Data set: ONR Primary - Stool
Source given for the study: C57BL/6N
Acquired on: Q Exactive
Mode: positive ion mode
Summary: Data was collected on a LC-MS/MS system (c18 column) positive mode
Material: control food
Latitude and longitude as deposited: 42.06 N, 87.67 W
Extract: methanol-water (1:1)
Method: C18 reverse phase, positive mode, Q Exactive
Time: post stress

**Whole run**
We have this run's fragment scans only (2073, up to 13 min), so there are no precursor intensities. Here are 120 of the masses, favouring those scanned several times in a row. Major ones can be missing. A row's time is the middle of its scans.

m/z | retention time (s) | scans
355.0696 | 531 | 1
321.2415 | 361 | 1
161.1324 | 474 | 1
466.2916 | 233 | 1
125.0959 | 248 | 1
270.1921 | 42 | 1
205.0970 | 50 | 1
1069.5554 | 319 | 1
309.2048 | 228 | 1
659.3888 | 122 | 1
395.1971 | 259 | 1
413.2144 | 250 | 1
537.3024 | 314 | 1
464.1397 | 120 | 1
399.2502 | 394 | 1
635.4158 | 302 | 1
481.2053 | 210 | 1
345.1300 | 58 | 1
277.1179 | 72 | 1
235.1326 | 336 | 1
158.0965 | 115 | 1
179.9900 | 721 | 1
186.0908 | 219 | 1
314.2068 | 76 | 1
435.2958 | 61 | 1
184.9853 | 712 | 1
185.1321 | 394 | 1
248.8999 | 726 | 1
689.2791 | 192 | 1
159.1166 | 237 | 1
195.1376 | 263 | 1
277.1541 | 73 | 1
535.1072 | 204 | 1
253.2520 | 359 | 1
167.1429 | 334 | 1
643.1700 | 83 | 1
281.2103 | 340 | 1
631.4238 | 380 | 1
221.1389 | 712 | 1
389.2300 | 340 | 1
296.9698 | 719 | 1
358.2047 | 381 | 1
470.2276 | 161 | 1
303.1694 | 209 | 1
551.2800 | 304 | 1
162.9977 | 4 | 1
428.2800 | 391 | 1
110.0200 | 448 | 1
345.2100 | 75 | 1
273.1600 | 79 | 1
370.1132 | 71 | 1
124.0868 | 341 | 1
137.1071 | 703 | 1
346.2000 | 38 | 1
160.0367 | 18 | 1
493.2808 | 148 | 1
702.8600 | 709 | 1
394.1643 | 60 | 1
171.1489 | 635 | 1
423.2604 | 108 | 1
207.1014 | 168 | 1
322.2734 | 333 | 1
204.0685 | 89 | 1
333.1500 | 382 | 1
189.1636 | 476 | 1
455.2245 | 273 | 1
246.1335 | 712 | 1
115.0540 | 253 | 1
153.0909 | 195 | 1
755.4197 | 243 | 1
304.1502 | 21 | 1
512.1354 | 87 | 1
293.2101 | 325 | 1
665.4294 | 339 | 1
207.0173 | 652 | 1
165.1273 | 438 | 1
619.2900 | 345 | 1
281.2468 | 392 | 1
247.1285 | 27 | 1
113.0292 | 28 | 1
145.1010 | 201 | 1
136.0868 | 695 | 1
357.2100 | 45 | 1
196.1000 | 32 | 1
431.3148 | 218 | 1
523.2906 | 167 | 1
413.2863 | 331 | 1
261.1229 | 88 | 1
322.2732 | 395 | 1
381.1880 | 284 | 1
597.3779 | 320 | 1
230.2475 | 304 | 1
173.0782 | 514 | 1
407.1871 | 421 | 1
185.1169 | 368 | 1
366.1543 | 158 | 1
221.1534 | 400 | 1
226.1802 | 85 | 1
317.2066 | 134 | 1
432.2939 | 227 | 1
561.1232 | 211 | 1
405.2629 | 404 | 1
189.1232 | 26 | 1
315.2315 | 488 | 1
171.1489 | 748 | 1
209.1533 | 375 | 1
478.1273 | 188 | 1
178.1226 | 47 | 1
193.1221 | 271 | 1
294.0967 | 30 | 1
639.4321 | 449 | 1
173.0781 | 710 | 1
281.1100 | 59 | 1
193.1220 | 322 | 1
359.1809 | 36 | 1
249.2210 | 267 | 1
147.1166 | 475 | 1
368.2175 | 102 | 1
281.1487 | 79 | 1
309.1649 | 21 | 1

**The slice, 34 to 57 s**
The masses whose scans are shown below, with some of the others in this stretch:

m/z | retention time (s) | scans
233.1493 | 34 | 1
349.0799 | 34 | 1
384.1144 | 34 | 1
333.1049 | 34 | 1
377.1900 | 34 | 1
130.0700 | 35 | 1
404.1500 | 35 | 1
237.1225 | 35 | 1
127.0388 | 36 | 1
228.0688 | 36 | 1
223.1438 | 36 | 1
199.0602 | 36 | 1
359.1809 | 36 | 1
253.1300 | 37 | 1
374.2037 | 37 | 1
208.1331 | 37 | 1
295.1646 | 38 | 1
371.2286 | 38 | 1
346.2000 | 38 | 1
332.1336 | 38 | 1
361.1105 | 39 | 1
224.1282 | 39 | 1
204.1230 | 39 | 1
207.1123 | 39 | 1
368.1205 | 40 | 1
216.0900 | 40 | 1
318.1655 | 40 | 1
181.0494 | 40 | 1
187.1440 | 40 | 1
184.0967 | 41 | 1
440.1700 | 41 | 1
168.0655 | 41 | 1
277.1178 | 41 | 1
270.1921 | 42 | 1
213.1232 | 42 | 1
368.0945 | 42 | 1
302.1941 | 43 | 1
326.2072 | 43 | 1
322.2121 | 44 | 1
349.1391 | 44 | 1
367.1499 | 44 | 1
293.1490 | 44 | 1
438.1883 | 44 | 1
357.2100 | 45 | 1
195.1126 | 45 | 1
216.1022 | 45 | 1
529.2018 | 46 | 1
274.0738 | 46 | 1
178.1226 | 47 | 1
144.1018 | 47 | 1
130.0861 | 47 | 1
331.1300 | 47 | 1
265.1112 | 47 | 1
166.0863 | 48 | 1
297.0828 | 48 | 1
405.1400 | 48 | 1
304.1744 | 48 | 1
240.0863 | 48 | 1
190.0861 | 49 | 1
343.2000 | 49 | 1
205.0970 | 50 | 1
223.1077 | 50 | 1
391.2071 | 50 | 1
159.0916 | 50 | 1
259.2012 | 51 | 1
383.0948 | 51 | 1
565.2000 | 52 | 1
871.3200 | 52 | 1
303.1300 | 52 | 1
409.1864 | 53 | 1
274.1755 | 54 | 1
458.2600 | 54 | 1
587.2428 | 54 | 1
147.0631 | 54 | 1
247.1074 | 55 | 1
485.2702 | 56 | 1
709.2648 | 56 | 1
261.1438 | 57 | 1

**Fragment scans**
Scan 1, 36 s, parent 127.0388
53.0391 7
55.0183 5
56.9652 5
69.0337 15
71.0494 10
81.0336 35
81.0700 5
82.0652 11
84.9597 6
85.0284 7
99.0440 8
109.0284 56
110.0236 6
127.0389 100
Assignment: The ion is C6H7O3+.
Fragment ions: 53.0391 C4H5+; 55.0183 C3H3O+; 69.0337 C4H5O+; 71.0494 C4H7O+; 81.0336 C5H5O+; 85.0284 C4H5O2+; 99.0440 C5H7O2+; 109.0284 C6H5O2+; 127.0389 C6H7O3+ precursor

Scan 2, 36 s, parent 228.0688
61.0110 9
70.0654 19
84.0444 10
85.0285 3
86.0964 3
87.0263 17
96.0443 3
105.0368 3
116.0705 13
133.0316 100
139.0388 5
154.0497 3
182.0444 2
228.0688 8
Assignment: Ion formula probably C10H14NO3S+.
Fragment ions: 61.0110 C2H5S+; 70.0654 C4H8N+; 84.0444 C4H6NO+; 87.0263 C4H7S+; 116.0705 C5H10NO2+; 133.0316 C5H9O2S+; 139.0388 C7H7O3+; 228.0688 C10H14NO3S+ precursor
Possible structures for C10H14NO3S [M]+ (probability): CSCCC(C(=O)O)[n+]1cccc(O)c1 (in silico), p=17%; other, p=83%

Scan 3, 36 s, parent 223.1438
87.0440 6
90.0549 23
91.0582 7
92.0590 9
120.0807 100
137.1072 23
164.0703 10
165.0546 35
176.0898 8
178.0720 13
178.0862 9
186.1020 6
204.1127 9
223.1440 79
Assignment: Ion formula probably C12H19N2O2+.
Fragment ions: 87.0440 C4H7O2+; 90.0549 C3H8NO2+; 120.0807 C8H10N+; 137.1072 C8H13N2+; 164.0703 C9H10NO2+; 178.0862 C10H12NO2+; 223.1440 C12H19N2O2+ precursor

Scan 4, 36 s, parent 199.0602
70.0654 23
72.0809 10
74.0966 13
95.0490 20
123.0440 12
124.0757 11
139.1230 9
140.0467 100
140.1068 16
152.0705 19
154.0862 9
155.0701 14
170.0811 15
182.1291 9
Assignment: Neutral losses: CO2 to 155.0701. Fragments with one fitting formula: 155.0701 C8H11O3+, 123.0440 C7H7O2+, 95.0490 C6H7O+.

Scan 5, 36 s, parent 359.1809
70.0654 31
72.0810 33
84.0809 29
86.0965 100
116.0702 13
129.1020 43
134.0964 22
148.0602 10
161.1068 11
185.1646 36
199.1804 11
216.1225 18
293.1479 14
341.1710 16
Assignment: Ion formula probably C16H27N2O7+. This spectrum alone may not be enough to confirm it.
Fragment ions: 70.0654 C4H8N+; 72.0810 C4H10N+; 84.0809 C5H10N+; 86.0965 C5H12N+; 116.0702 C5H10NO2+; 129.1020 C6H13N2O+; 134.0964 C9H12N+; 148.0602 C5H10NO4+; 161.1068 C10H13N2+; 185.1646 C10H21N2O+; 199.1804 C11H23N2O+; 216.1225 C10H18NO4+; 341.1710 C16H25N2O6+

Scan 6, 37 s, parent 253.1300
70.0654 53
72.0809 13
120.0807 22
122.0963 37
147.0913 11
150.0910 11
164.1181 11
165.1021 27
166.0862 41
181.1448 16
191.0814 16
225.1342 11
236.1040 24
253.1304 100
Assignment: Ion C11H17N4O3+, likely [M+H]+ of C11H16N4O3; structure open.
Fragment ions: 70.0654 C4H8N+; 72.0809 C4H10N+; 120.0807 C8H10N+; 122.0963 C8H12N+; 147.0913 C9H11N2+; 150.0910 C9H12NO+; 164.1181 C9H14N3+; 165.1021 C9H13N2O+; 166.0862 C9H12NO2+; 181.1448 C9H17N4+; 191.0814 C10H11N2O2+; 225.1342 C10H17N4O2+; 253.1304 C11H17N4O3+ precursor

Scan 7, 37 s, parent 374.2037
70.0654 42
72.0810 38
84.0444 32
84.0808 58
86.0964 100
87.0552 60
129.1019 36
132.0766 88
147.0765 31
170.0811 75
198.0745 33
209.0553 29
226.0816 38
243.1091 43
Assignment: Ion formula probably C15H28N5O6+. This spectrum alone may not be enough to confirm it.
Fragment ions: 70.0654 C4H8N+; 72.0810 C4H10N+; 84.0444 C4H6NO+; 84.0808 C5H10N+; 86.0964 C5H12N+; 87.0552 C3H7N2O+; 129.1019 C6H13N2O+; 132.0766 C4H10N3O2+; 147.0765 C5H11N2O3+; 170.0811 C8H12NO3+; 198.0745 C7H10N4O3+•; 226.0816 C9H12N3O4+; 243.1091 C9H15N4O4+

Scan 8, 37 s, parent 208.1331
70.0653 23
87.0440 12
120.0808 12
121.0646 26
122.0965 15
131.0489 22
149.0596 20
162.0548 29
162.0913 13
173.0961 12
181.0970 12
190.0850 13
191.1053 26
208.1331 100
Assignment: The ion is C12H18NO2+.
Fragment ions: 70.0653 C4H8N+; 87.0440 C4H7O2+; 120.0808 C8H10N+; 121.0646 C8H9O+; 122.0965 C8H12N+; 131.0489 C9H7O+; 149.0596 C9H9O2+; 162.0913 C10H12NO+; 173.0961 C12H13O+; 208.1331 C12H18NO2+ precursor

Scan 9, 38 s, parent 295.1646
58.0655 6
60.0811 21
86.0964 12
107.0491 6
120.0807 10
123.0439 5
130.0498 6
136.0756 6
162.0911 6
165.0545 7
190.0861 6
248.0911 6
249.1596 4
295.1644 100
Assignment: The ion is C15H23N2O4+. Class: Carboxylic acids and derivatives.
Fragment ions: 58.0655 C3H8N+; 60.0811 C3H10N+; 86.0964 C5H12N+; 107.0491 C7H7O+; 120.0807 C8H10N+; 123.0439 C7H7O2+; 130.0498 C5H8NO3+; 136.0756 C8H10NO+; 162.0911 C10H12NO+; 165.0545 C9H9O3+; 190.0861 C11H12NO2+; 249.1596 C14H21N2O2+; 295.1644 C15H23N2O4+ precursor
Possible structures for C15H23N2O4 [M]+ (probability): CC(C(=O)NC(Cc1ccc(O)cc1)C(=O)O)[N+](C)(C)C (in silico), p=23%; other, p=77%

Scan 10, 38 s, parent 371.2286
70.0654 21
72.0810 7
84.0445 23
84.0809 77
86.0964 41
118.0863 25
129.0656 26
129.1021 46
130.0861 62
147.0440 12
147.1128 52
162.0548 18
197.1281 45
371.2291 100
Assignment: The ion is C17H31N4O5+. Class: Polypeptides.
Fragment ions: 70.0654 C4H8N+; 72.0810 C4H10N+; 84.0445 C4H6NO+; 84.0809 C5H10N+; 86.0964 C5H12N+; 118.0863 C5H12NO2+; 129.0656 C5H9N2O2+; 129.1021 C6H13N2O+; 130.0861 C6H12NO2+; 147.0440 C9H7O2+; 147.1128 C6H15N2O2+; 162.0548 C9H8NO2+; 197.1281 C10H17N2O2+; 371.2291 C17H31N4O5+ precursor
Possible structures (probability): Pyroglutamylisoleucyllysine, CCC(C)C(NC(=O)C1CCC(=O)N1)C(=O)NC(CCCCN)C(=O)O as [M+H]+, p=22%; PyroGlu-Leu-Lys, CC(C)CC(NC(=O)C1CCC(=O)N1)C(=O)NC(CCCCN)C(=O)O as [M+H]+, p=7%; glutamylisoleucyllysine, CCC(C)C(NC(=O)C(N)CCC(=O)O)C(=O)NC(CCCCN)C(=O)O as [M+H-H2O]+, p=4%; glutamylleucyllysine, CC(C)CC(NC(=O)C(N)CCC(=O)O)C(=O)NC(CCCCN)C(=O)O as [M+H-H2O]+, p=4%; other, p=63%

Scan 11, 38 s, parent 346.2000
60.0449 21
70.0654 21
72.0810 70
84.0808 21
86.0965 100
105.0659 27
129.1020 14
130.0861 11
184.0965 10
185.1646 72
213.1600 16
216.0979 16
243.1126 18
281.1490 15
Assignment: Fragments with one fitting formula: 130.0861 C6H12NO2+, 129.1020 C6H13N2O+, 105.0659 C3H9N2O2+, 86.0965 C5H12N+, 84.0808 C5H10N+, 72.0810 C4H10N+, 70.0654 C4H8N+, 60.0449 C2H6NO+.

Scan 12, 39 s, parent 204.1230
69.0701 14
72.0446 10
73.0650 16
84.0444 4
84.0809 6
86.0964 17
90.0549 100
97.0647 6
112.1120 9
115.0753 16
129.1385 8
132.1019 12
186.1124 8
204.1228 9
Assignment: The ion is C9H18NO4+. Class: Carboxylic acids and derivatives.
Fragment ions: 69.0701 C5H9+; 72.0446 C3H6NO+; 73.0650 C4H9O+; 84.0444 C4H6NO+; 84.0809 C5H10N+; 86.0964 C5H12N+; 90.0549 C3H8NO2+; 97.0647 C6H9O+; 112.1120 C7H14N+; 115.0753 C6H11O2+; 132.1019 C6H14NO2+; 186.1124 C9H16NO3+; 204.1228 C9H18NO4+ precursor

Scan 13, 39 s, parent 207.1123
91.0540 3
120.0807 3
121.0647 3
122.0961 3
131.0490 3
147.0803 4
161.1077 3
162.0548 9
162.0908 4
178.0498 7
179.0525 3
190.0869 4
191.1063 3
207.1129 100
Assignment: The ion is C11H15N2O2+.
Fragment ions: 91.0540 C7H7+; 120.0807 C8H10N+; 121.0647 C8H9O+; 122.0961 C8H12N+; 131.0490 C9H7O+; 147.0803 C10H11O+; 161.1077 C10H13N2+; 162.0548 C9H8NO2+; 162.0908 C10H12NO+; 190.0869 C11H12NO2+; 207.1129 C11H15N2O2+ precursor

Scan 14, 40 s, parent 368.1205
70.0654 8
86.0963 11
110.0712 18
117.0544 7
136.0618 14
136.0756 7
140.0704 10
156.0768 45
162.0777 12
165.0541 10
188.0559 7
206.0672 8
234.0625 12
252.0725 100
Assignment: Ion C14H18N5O7+, likely [M+H]+ of C14H17N5O7; structure open. Class: Purine nucleosides.
Fragment ions: 70.0654 C4H8N+; 86.0963 C5H12N+; 110.0712 C5H8N3+; 117.0544 C5H9O3+; 136.0618 C5H6N5+; 136.0756 C8H10NO+; 140.0704 C7H10NO2+; 156.0768 C6H10N3O2+; 162.0777 C7H8N5+; 165.0541 C9H9O3+; 188.0559 C8H6N5O+; 206.0672 C8H8N5O2+; 234.0625 C9H8N5O3+; 252.0725 C9H10N5O4+
Possible structures for C14H17N5O7 [M+H]+ (probability): O=C(O)CC(Nc1ncnc2c1ncn2C1CC(O)C(CO)O1)C(=O)O (in silico), p=22%; other, p=78%

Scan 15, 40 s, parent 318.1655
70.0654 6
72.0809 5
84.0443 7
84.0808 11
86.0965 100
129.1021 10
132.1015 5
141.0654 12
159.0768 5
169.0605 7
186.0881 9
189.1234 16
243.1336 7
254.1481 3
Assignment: Ion C13H24N3O6+, likely [M+H]+ of C13H23N3O6; structure open.
Fragment ions: 70.0654 C4H8N+; 72.0809 C4H10N+; 84.0443 C4H6NO+; 84.0808 C5H10N+; 86.0965 C5H12N+; 129.1021 C6H13N2O+; 132.1015 C6H14NO2+; 141.0654 C6H9N2O2+; 159.0768 C6H11N2O3+; 169.0605 C7H9N2O3+; 189.1234 C8H17N2O3+; 243.1336 C11H19N2O4+
Possible structures for C13H23N3O6 [M+H]+ (probability): gamma-Glu-Leu-Gly, CC(C)CC(NC(=O)CCC(N)C(=O)O)C(=O)NCC(=O)O, p=16%; other, p=84%

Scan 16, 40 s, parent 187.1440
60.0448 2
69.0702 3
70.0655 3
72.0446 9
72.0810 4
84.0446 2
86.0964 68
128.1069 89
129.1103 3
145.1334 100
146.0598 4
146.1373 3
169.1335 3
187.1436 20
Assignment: [M+H]+ of N-(5-acetamidopentyl)acetamide (C9H18N2O2); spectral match. CC(=O)NCCCCCNC(C)=O. Class: Carboxylic acids and derivatives.
Fragment ions: 60.0448 C2H6NO+; 69.0702 C5H9+; 72.0446 C3H6NO+; 86.0964 C5H12N+; 128.1069 C7H14NO+ (piece *CCCCCNC(C)=O); 145.1334 C7H17N2O+; 169.1335 C9H17N2O+; 187.1436 C9H19N2O2+ precursor

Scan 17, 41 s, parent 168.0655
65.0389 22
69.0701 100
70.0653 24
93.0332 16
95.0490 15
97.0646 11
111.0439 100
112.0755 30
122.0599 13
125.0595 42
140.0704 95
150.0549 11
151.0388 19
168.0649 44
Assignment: The ion is C8H10NO3+.
Fragment ions: 65.0389 C5H5+; 69.0701 C5H9+; 70.0653 C4H8N+; 93.0332 C6H5O+; 95.0490 C6H7O+; 97.0646 C6H9O+; 111.0439 C6H7O2+; 112.0755 C6H10NO+; 122.0599 C7H8NO+; 125.0595 C7H9O2+; 140.0704 C7H10NO2+; 150.0549 C8H8NO2+; 151.0388 C8H7O3+; 168.0649 C8H10NO3+ precursor

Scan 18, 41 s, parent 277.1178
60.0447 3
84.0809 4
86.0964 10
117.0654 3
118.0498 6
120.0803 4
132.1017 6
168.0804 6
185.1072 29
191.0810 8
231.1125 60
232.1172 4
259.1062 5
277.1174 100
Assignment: Ion C14H17N2O4+, likely [M+H]+ of C14H16N2O4; structure open. Class: Carboxylic acids and derivatives.
Fragment ions: 60.0447 C2H6NO+; 84.0809 C5H10N+; 86.0964 C5H12N+; 117.0654 C4H9N2O2+; 118.0498 C4H8NO3+; 120.0803 C8H10N+; 168.0804 C12H10N+; 185.1072 C12H13N2+; 191.0810 C10H11N2O2+; 231.1125 C13H15N2O2+; 277.1174 C14H17N2O4+ precursor

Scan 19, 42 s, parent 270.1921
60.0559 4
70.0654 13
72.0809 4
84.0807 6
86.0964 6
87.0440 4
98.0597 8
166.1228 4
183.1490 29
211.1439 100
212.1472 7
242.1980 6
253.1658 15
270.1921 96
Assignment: Ion C12H24N5O2+, likely [M+H]+ of C12H23N5O2; structure open. Class: Carboxylic acids and derivatives.
Fragment ions: 70.0654 C4H8N+; 72.0809 C4H10N+; 84.0807 C5H10N+; 86.0964 C5H12N+; 87.0440 C4H7O2+; 98.0597 C5H8NO+; 166.1228 C10H16NO+; 183.1490 C10H19N2O+; 211.1439 C11H19N2O2+; 242.1980 C11H24N5O+; 253.1658 C12H21N4O2+; 270.1921 C12H24N5O2+ precursor
Possible structures for C12H23N5O2 [M+H]+ (probability): cyclo(L-Leu-Arg), CC(C)CC1NC(=O)C(CCCNC(=N)N)NC1=O, p=44%; CCC(C)C1NC(=O)C(CCCNC(=N)N)NC1=O (in silico), p=7%; other, p=49%

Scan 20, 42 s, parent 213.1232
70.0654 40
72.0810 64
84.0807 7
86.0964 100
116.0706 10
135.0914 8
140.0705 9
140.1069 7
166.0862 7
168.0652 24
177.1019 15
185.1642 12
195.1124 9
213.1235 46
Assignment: The ion is C10H17N2O3+.
Fragment ions: 70.0654 C4H8N+; 72.0810 C4H10N+; 84.0807 C5H10N+; 86.0964 C5H12N+; 116.0706 C5H10NO2+; 135.0914 C8H11N2+; 140.0705 C7H10NO2+; 140.1069 C8H14NO+; 166.0862 C9H12NO2+; 168.0652 C8H10NO3+; 177.1019 C10H13N2O+; 195.1124 C10H15N2O2+; 213.1235 C10H17N2O3+ precursor

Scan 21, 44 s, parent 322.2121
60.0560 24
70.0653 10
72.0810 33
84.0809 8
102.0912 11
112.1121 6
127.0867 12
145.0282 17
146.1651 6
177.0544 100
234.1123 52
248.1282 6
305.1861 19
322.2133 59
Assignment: Ion C17H28N3O3+, likely [M+H]+ of C17H27N3O3; structure open.
Fragment ions: 70.0653 C4H8N+; 72.0810 C4H10N+; 84.0809 C5H10N+; 102.0912 C5H12NO+; 112.1121 C7H14N+; 127.0867 C6H11N2O+; 145.0282 C9H5O2+; 146.1651 C7H20N3+; 177.0544 C10H9O3+; 234.1123 C13H16NO3+; 248.1282 C14H18NO3+; 305.1861 C17H25N2O3+; 322.2133 C17H28N3O3+ precursor
Possible structures for C17H27N3O3 [M+H]+ (probability): COc1cc(C=CC(=O)NCCCNCCCCN)ccc1O (in silico), p=18%; COc1cc(C=CC(=O)NCCCCNCCCN)ccc1O, p=16%; other, p=66%

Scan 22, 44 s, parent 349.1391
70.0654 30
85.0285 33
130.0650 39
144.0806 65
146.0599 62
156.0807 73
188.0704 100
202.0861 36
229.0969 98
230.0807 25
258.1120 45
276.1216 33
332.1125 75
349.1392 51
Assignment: The ion is C17H21N2O6+.
Fragment ions: 70.0654 C4H8N+; 85.0285 C4H5O2+; 130.0650 C9H8N+; 144.0806 C10H10N+; 146.0599 C9H8NO+; 156.0807 C11H10N+; 188.0704 C11H10NO2+; 202.0861 C12H12NO2+; 229.0969 C13H13N2O2+; 230.0807 C13H12NO3+; 258.1120 C15H16NO3+; 276.1216 C15H18NO4+; 332.1125 C17H18NO6+; 349.1392 C17H21N2O6+ precursor

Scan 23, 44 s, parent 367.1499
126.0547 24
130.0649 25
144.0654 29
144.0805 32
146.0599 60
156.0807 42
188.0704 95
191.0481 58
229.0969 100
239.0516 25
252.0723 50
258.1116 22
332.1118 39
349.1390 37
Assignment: [M+H]+ of C17H22N2O7; probably 1-beta-D-Glucopyranosyl-L-tryptophan, NC(Cc1cn(C2OC(CO)C(O)C(O)C2O)c2ccccc12)C(=O)O or a near isomer.
Fragment ions: 126.0547 C6H8NO2+; 130.0649 C9H8N+; 144.0654 C6H10NO3+; 144.0805 C10H10N+; 146.0599 C9H8NO+; 156.0807 C11H10N+; 188.0704 C11H10NO2+; 229.0969 C13H13N2O2+; 258.1116 C15H16NO3+; 332.1118 C17H18NO6+; 349.1390 C17H21N2O6+

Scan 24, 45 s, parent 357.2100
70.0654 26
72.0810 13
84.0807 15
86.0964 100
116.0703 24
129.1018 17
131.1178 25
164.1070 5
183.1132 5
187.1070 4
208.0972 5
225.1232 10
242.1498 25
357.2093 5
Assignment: Fragments with one fitting formula: 131.1178 C6H15N2O+, 129.1018 C6H13N2O+, 116.0703 C5H10NO2+, 86.0964 C5H12N+, 84.0807 C5H10N+, 72.0810 C4H10N+, 70.0654 C4H8N+.

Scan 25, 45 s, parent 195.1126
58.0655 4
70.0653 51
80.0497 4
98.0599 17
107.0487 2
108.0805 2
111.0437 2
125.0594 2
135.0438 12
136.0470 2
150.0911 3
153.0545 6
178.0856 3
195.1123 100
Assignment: The ion is C10H15N2O2+.
Fragment ions: 58.0655 C3H8N+; 70.0653 C4H8N+; 80.0497 C5H6N+; 98.0599 C5H8NO+; 107.0487 C7H7O+; 108.0805 C7H10N+; 125.0594 C7H9O2+; 135.0438 C8H7O2+; 150.0911 C9H12NO+; 178.0856 C10H12NO2+; 195.1123 C10H15N2O2+ precursor

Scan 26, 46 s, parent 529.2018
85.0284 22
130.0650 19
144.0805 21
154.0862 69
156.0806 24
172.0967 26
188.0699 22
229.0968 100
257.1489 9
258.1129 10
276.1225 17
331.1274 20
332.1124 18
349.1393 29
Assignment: Ion C23H33N2O12+, likely [M+H]+ of C23H32N2O12; structure open.
Fragment ions: 85.0284 C4H5O2+; 130.0650 C9H8N+; 144.0805 C10H10N+; 154.0862 C8H12NO2+; 156.0806 C11H10N+; 172.0967 C8H14NO3+; 188.0699 C11H10NO2+; 229.0968 C13H13N2O2+; 257.1489 C12H21N2O4+; 258.1129 C15H16NO3+; 276.1225 C15H18NO4+; 331.1274 C17H19N2O5+; 332.1124 C17H18NO6+; 349.1393 C17H21N2O6+

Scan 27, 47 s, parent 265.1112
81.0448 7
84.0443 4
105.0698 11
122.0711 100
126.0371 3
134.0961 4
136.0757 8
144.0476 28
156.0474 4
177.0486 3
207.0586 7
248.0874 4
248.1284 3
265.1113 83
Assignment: Ion formula probably C12H17N4OS+.
Fragment ions: 81.0448 C4H5N2+; 105.0698 C8H9+; 122.0711 C6H8N3+; 136.0757 C8H10NO+; 144.0476 C6H10NOS+; 207.0586 C10H11N2OS+; 265.1113 C12H17N4OS+ precursor

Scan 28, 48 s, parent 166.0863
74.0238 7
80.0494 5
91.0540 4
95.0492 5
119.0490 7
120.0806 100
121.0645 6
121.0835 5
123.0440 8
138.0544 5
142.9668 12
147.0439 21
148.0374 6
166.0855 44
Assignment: The ion is C9H12NO2+. May be an in-source fragment.
Fragment ions: 74.0238 C2H4NO2+; 80.0494 C5H6N+; 91.0540 C7H7+; 95.0492 C6H7O+; 119.0490 C8H7O+; 120.0806 C8H10N+; 121.0645 C8H9O+; 123.0440 C7H7O2+; 138.0544 C7H8NO2+; 166.0855 C9H12NO2+ precursor

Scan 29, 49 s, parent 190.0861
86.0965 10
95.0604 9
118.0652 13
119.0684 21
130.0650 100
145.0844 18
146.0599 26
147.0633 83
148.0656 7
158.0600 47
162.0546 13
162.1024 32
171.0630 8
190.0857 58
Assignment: Ion C11H12NO2+, likely [M+H]+ of C11H11NO2; structure open.
Fragment ions: 118.0652 C8H8N+; 130.0650 C9H8N+; 146.0599 C9H8NO+; 158.0600 C10H8NO+; 162.0546 C9H8NO2+; 190.0857 C11H12NO2+ precursor

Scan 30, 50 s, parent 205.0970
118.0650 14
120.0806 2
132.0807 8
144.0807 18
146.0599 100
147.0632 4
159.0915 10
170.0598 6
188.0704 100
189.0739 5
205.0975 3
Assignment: C11H12N2O2, seen as [M+H]+. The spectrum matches Tryptophan, NC(Cc1c[nH]c2ccccc12)C(=O)O (MSI level 2). Ambiguous: O=C(O)CNCc1c[nH]c2ccccc12 fits too. (Indoles and derivatives).
Fragment ions: 118.0650 C8H8N+; 132.0807 C9H10N+; 144.0807 C10H10N+; 146.0599 C9H8NO+; 159.0915 C10H11N2+; 170.0598 C11H8NO+; 188.0704 C11H10NO2+; 205.0975 C11H13N2O2+ precursor

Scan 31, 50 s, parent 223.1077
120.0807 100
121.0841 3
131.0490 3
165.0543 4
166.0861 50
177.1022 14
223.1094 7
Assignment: [M+H]+ of Glycyl-L-phenylalanine (C11H14N2O3); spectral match. C(=O)(O)C(Cc1ccccc1)NC(=O)CN. Class: Carboxylic acids and derivatives.
Fragment ions: 120.0807 C8H10N+ phenylalanine immonium; 131.0490 C9H7O+; 165.0543 C9H9O3+; 166.0861 C9H12NO2+ (piece *NC(Cc1ccccc1)C(=O)O); 177.1022 C10H13N2O+; 223.1094 C11H15N2O3+ precursor

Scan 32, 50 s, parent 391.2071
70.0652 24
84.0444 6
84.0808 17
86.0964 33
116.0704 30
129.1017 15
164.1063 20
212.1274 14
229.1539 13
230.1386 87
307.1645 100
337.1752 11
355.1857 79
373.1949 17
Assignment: Ion C17H31N2O8+, likely [M+H]+ of C17H30N2O8; structure open. Class: Carboxylic acids and derivatives.
Fragment ions: 70.0652 C4H8N+; 84.0444 C4H6NO+; 84.0808 C5H10N+; 86.0964 C5H12N+; 116.0704 C5H10NO2+; 129.1017 C6H13N2O+; 164.1063 C10H14NO+; 212.1274 C11H18NO3+; 229.1539 C11H21N2O3+; 230.1386 C11H20NO4+; 307.1645 C16H23N2O4+; 337.1752 C17H25N2O5+; 355.1857 C17H27N2O6+
Possible structures for C17H30N2O8 [M+H]+ (probability): CC(C)CC(NCC(=O)C(O)C(O)C(O)CO)C(=O)N1CCCC1C(=O)O (in silico), p=15%; other, p=85%

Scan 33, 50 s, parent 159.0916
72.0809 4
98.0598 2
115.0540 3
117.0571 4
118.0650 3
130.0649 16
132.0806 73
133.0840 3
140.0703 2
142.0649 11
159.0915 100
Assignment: Ion C10H11N2+, likely [M+H]+ of C10H10N2; structure open.
Fragment ions: 130.0649 C9H8N+; 132.0806 C9H10N+; 142.0649 C10H8N+; 159.0915 C10H11N2+ precursor
Possible structures for C10H10N2 [M+H]+ (probability): 1,2,3,4-tetrahydropyrrolo[2,3-b]indole, c1ccc2c3c([nH]c2c1)NCC3, p=15%; other, p=85%

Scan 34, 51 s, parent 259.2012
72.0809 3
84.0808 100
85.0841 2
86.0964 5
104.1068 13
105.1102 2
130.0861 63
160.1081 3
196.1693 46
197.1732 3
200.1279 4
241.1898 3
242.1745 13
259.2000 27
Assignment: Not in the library, but it fragments like Lys-C8:0 (CCCCCCCC(=O)NC(CCCCN)C(=O)O) offset by -14.0157 = -CH2. Likely C13H26N2O3, observed as [M+H]+. Reads as one CH2 fewer (demethylated form or lower homolog). The link is tentative.
Fragment ions: 72.0809 C4H10N+; 84.0808 C5H10N+; 86.0964 C5H12N+; 130.0861 C6H12NO2+; 196.1693 C12H22NO+; 241.1898 C13H25N2O2+; 242.1745 C13H24NO3+; 259.2000 C13H27N2O3+ precursor

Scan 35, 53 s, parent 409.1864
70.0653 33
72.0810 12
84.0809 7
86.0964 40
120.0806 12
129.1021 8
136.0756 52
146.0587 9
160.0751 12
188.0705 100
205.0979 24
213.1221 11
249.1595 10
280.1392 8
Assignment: Comes out with scan 30, and together they fit one molecule, C11H12N2O2, as [M+H]+ there and [2M+H]+ here. So this ion is probably C22H25N4O4+.
Fragment ions: 70.0653 C4H8N+; 72.0810 C4H10N+; 84.0809 C5H10N+; 86.0964 C5H12N+; 120.0806 C8H10N+; 129.1021 C6H13N2O+; 136.0756 C8H10NO+; 160.0751 C10H10NO+; 188.0705 C11H10NO2+; 205.0979 C11H13N2O2+; 249.1595 C14H21N2O2+
Possible structures (probability): Tryptophan, NC(Cc1c[nH]c2ccccc12)C(=O)O as [2M+H]+, p=25%; NCC(=O)NC(Cc1ccccc1)C(=O)NC(Cc1c[nH]c2ccccc12)C(=O)O as [M+H]+, p=9%; other, p=66%

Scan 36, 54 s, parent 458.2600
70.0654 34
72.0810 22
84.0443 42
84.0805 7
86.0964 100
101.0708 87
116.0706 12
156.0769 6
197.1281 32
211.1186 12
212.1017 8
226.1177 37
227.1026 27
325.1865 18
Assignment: Ion C20H36N5O7+, likely [M+H]+ of C20H35N5O7; structure open.
Fragment ions: 70.0654 C4H8N+; 72.0810 C4H10N+; 84.0443 C4H6NO+; 84.0805 C5H10N+; 86.0964 C5H12N+; 101.0708 C4H9N2O+; 116.0706 C5H10NO2+; 156.0769 C6H10N3O2+; 197.1281 C10H17N2O2+; 211.1186 C9H15N4O2+; 226.1177 C10H16N3O3+; 227.1026 C10H15N2O4+; 325.1865 C15H25N4O4+
Possible structures for C20H35N5O7 [M+H]+ (probability): CC(C)CC(N)C(=O)NC(C(=O)NC(CCC(N)=O)C(=O)N1CCCC1C(=O)O)C(C)O (in silico), p=7%; CCC(C)C(N)C(=O)NC(C(=O)NC(CCC(N)=O)C(=O)N1CCCC1C(=O)O)C(C)O (in silico), p=4%; other, p=89%

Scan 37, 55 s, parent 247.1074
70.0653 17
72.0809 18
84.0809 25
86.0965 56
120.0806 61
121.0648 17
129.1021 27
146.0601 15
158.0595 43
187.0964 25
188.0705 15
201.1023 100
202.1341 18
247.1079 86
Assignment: Ion C13H15N2O3+, likely [M+H]+ of C13H14N2O3; structure open.
Fragment ions: 70.0653 C4H8N+; 72.0809 C4H10N+; 84.0809 C5H10N+; 120.0806 C8H10N+; 121.0648 C8H9O+; 146.0601 C9H8NO+; 158.0595 C10H8NO+; 188.0705 C11H10NO2+; 201.1023 C12H13N2O+; 247.1079 C13H15N2O3+ precursor

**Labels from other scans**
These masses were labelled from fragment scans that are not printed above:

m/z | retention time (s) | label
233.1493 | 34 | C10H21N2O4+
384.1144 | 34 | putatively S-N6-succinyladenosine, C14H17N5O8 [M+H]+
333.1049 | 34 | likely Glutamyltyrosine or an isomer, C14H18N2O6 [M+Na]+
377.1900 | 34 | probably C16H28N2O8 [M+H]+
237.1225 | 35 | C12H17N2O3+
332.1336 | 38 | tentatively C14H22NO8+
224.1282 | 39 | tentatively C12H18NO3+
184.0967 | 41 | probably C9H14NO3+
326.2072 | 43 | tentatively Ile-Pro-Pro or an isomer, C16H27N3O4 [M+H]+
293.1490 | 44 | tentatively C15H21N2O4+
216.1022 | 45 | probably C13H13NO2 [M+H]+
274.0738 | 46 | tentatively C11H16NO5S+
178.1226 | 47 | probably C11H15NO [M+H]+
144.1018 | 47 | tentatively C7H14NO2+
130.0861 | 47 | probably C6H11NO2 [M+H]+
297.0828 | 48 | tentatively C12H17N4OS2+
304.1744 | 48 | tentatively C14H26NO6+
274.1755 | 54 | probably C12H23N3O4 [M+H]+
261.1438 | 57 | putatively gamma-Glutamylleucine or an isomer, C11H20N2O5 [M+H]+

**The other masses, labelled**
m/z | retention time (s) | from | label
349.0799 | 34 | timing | probably [M+K]+ of the molecule that gives 333.1049 (likely Glutamyltyrosine or an isomer)
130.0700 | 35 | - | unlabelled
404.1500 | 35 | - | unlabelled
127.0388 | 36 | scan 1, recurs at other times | C6H7O3+ (perhaps background, or a peak's tail)
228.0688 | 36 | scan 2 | tentatively C10H14NO3S+
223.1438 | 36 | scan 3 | tentatively C12H19N2O2+
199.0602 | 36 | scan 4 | unlabelled
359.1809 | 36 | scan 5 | tentatively C16H27N2O7+
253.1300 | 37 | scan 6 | probably C11H16N4O3 [M+H]+
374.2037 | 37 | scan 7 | tentatively C15H28N5O6+
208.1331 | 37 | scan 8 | C12H18NO2+
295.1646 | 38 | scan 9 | C15H23N2O4+
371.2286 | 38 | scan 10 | C17H31N4O5+
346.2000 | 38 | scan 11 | unlabelled
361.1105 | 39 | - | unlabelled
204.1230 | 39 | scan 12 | C9H18NO4+
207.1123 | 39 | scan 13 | C11H15N2O2+
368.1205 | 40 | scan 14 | probably C14H17N5O7 [M+H]+
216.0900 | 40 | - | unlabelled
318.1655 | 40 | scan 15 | probably C13H23N3O6 [M+H]+
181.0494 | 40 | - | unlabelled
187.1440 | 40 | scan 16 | putatively N-(5-acetamidopentyl)acetamide, C9H18N2O2 [M+H]+
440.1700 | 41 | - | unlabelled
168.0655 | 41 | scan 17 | C8H10NO3+
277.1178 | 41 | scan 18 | probably C14H16N2O4 [M+H]+
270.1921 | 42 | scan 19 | probably C12H23N5O2 [M+H]+
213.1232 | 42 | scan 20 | C10H17N2O3+
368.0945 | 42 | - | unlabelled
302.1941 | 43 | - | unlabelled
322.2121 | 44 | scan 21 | probably C17H27N3O3 [M+H]+
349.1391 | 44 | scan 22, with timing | probably [M+H-H2O]+ of the molecule that gives 367.1499 (likely 1-beta-D-Glucopyranosyl-L-tryptophan or an isomer)
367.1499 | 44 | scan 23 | likely 1-beta-D-Glucopyranosyl-L-tryptophan or an isomer, C17H22N2O7 [M+H]+
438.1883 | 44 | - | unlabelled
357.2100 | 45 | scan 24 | unlabelled
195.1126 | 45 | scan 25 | C10H15N2O2+
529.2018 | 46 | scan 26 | probably C23H32N2O12 [M+H]+
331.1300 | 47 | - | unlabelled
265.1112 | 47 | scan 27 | tentatively C12H17N4OS+
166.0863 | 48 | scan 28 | C9H12NO2+
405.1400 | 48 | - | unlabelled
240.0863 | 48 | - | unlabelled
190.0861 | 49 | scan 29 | probably C11H11NO2 [M+H]+
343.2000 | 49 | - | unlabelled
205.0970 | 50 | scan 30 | putatively Tryptophan or an isomer, C11H12N2O2 [M+H]+
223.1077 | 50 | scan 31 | putatively Glycyl-L-phenylalanine, C11H14N2O3 [M+H]+
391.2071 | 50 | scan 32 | probably C17H30N2O8 [M+H]+
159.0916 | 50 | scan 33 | probably C10H10N2 [M+H]+
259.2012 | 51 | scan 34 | probably C13H26N2O3 [M+H]+
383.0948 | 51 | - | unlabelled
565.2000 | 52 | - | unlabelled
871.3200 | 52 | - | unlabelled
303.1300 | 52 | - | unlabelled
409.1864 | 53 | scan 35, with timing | probably [2M+H]+ of the molecule that gives 205.0970 (putatively Tryptophan or an isomer)
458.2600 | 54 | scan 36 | probably C20H35N5O7 [M+H]+
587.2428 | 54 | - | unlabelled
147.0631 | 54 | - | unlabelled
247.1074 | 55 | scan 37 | probably C13H14N2O3 [M+H]+
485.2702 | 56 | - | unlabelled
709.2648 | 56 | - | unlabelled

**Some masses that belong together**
- At 34 s, 2 masses probably come from one molecule, likely Glutamyltyrosine or an isomer (C14H18N2O6): 333.1049 [M+Na]+ and 349.0799 [M+K]+.
- At 44 s, 2 masses probably come from one molecule, likely 1-beta-D-Glucopyranosyl-L-tryptophan or an isomer (C17H22N2O7): 367.1499 [M+H]+ and 349.1391 [M+H-H2O]+.
- At 50 s, 2 masses probably come from one molecule, putatively Tryptophan or an isomer (C11H12N2O2): 205.0970 [M+H]+ and 409.1864 [2M+H]+.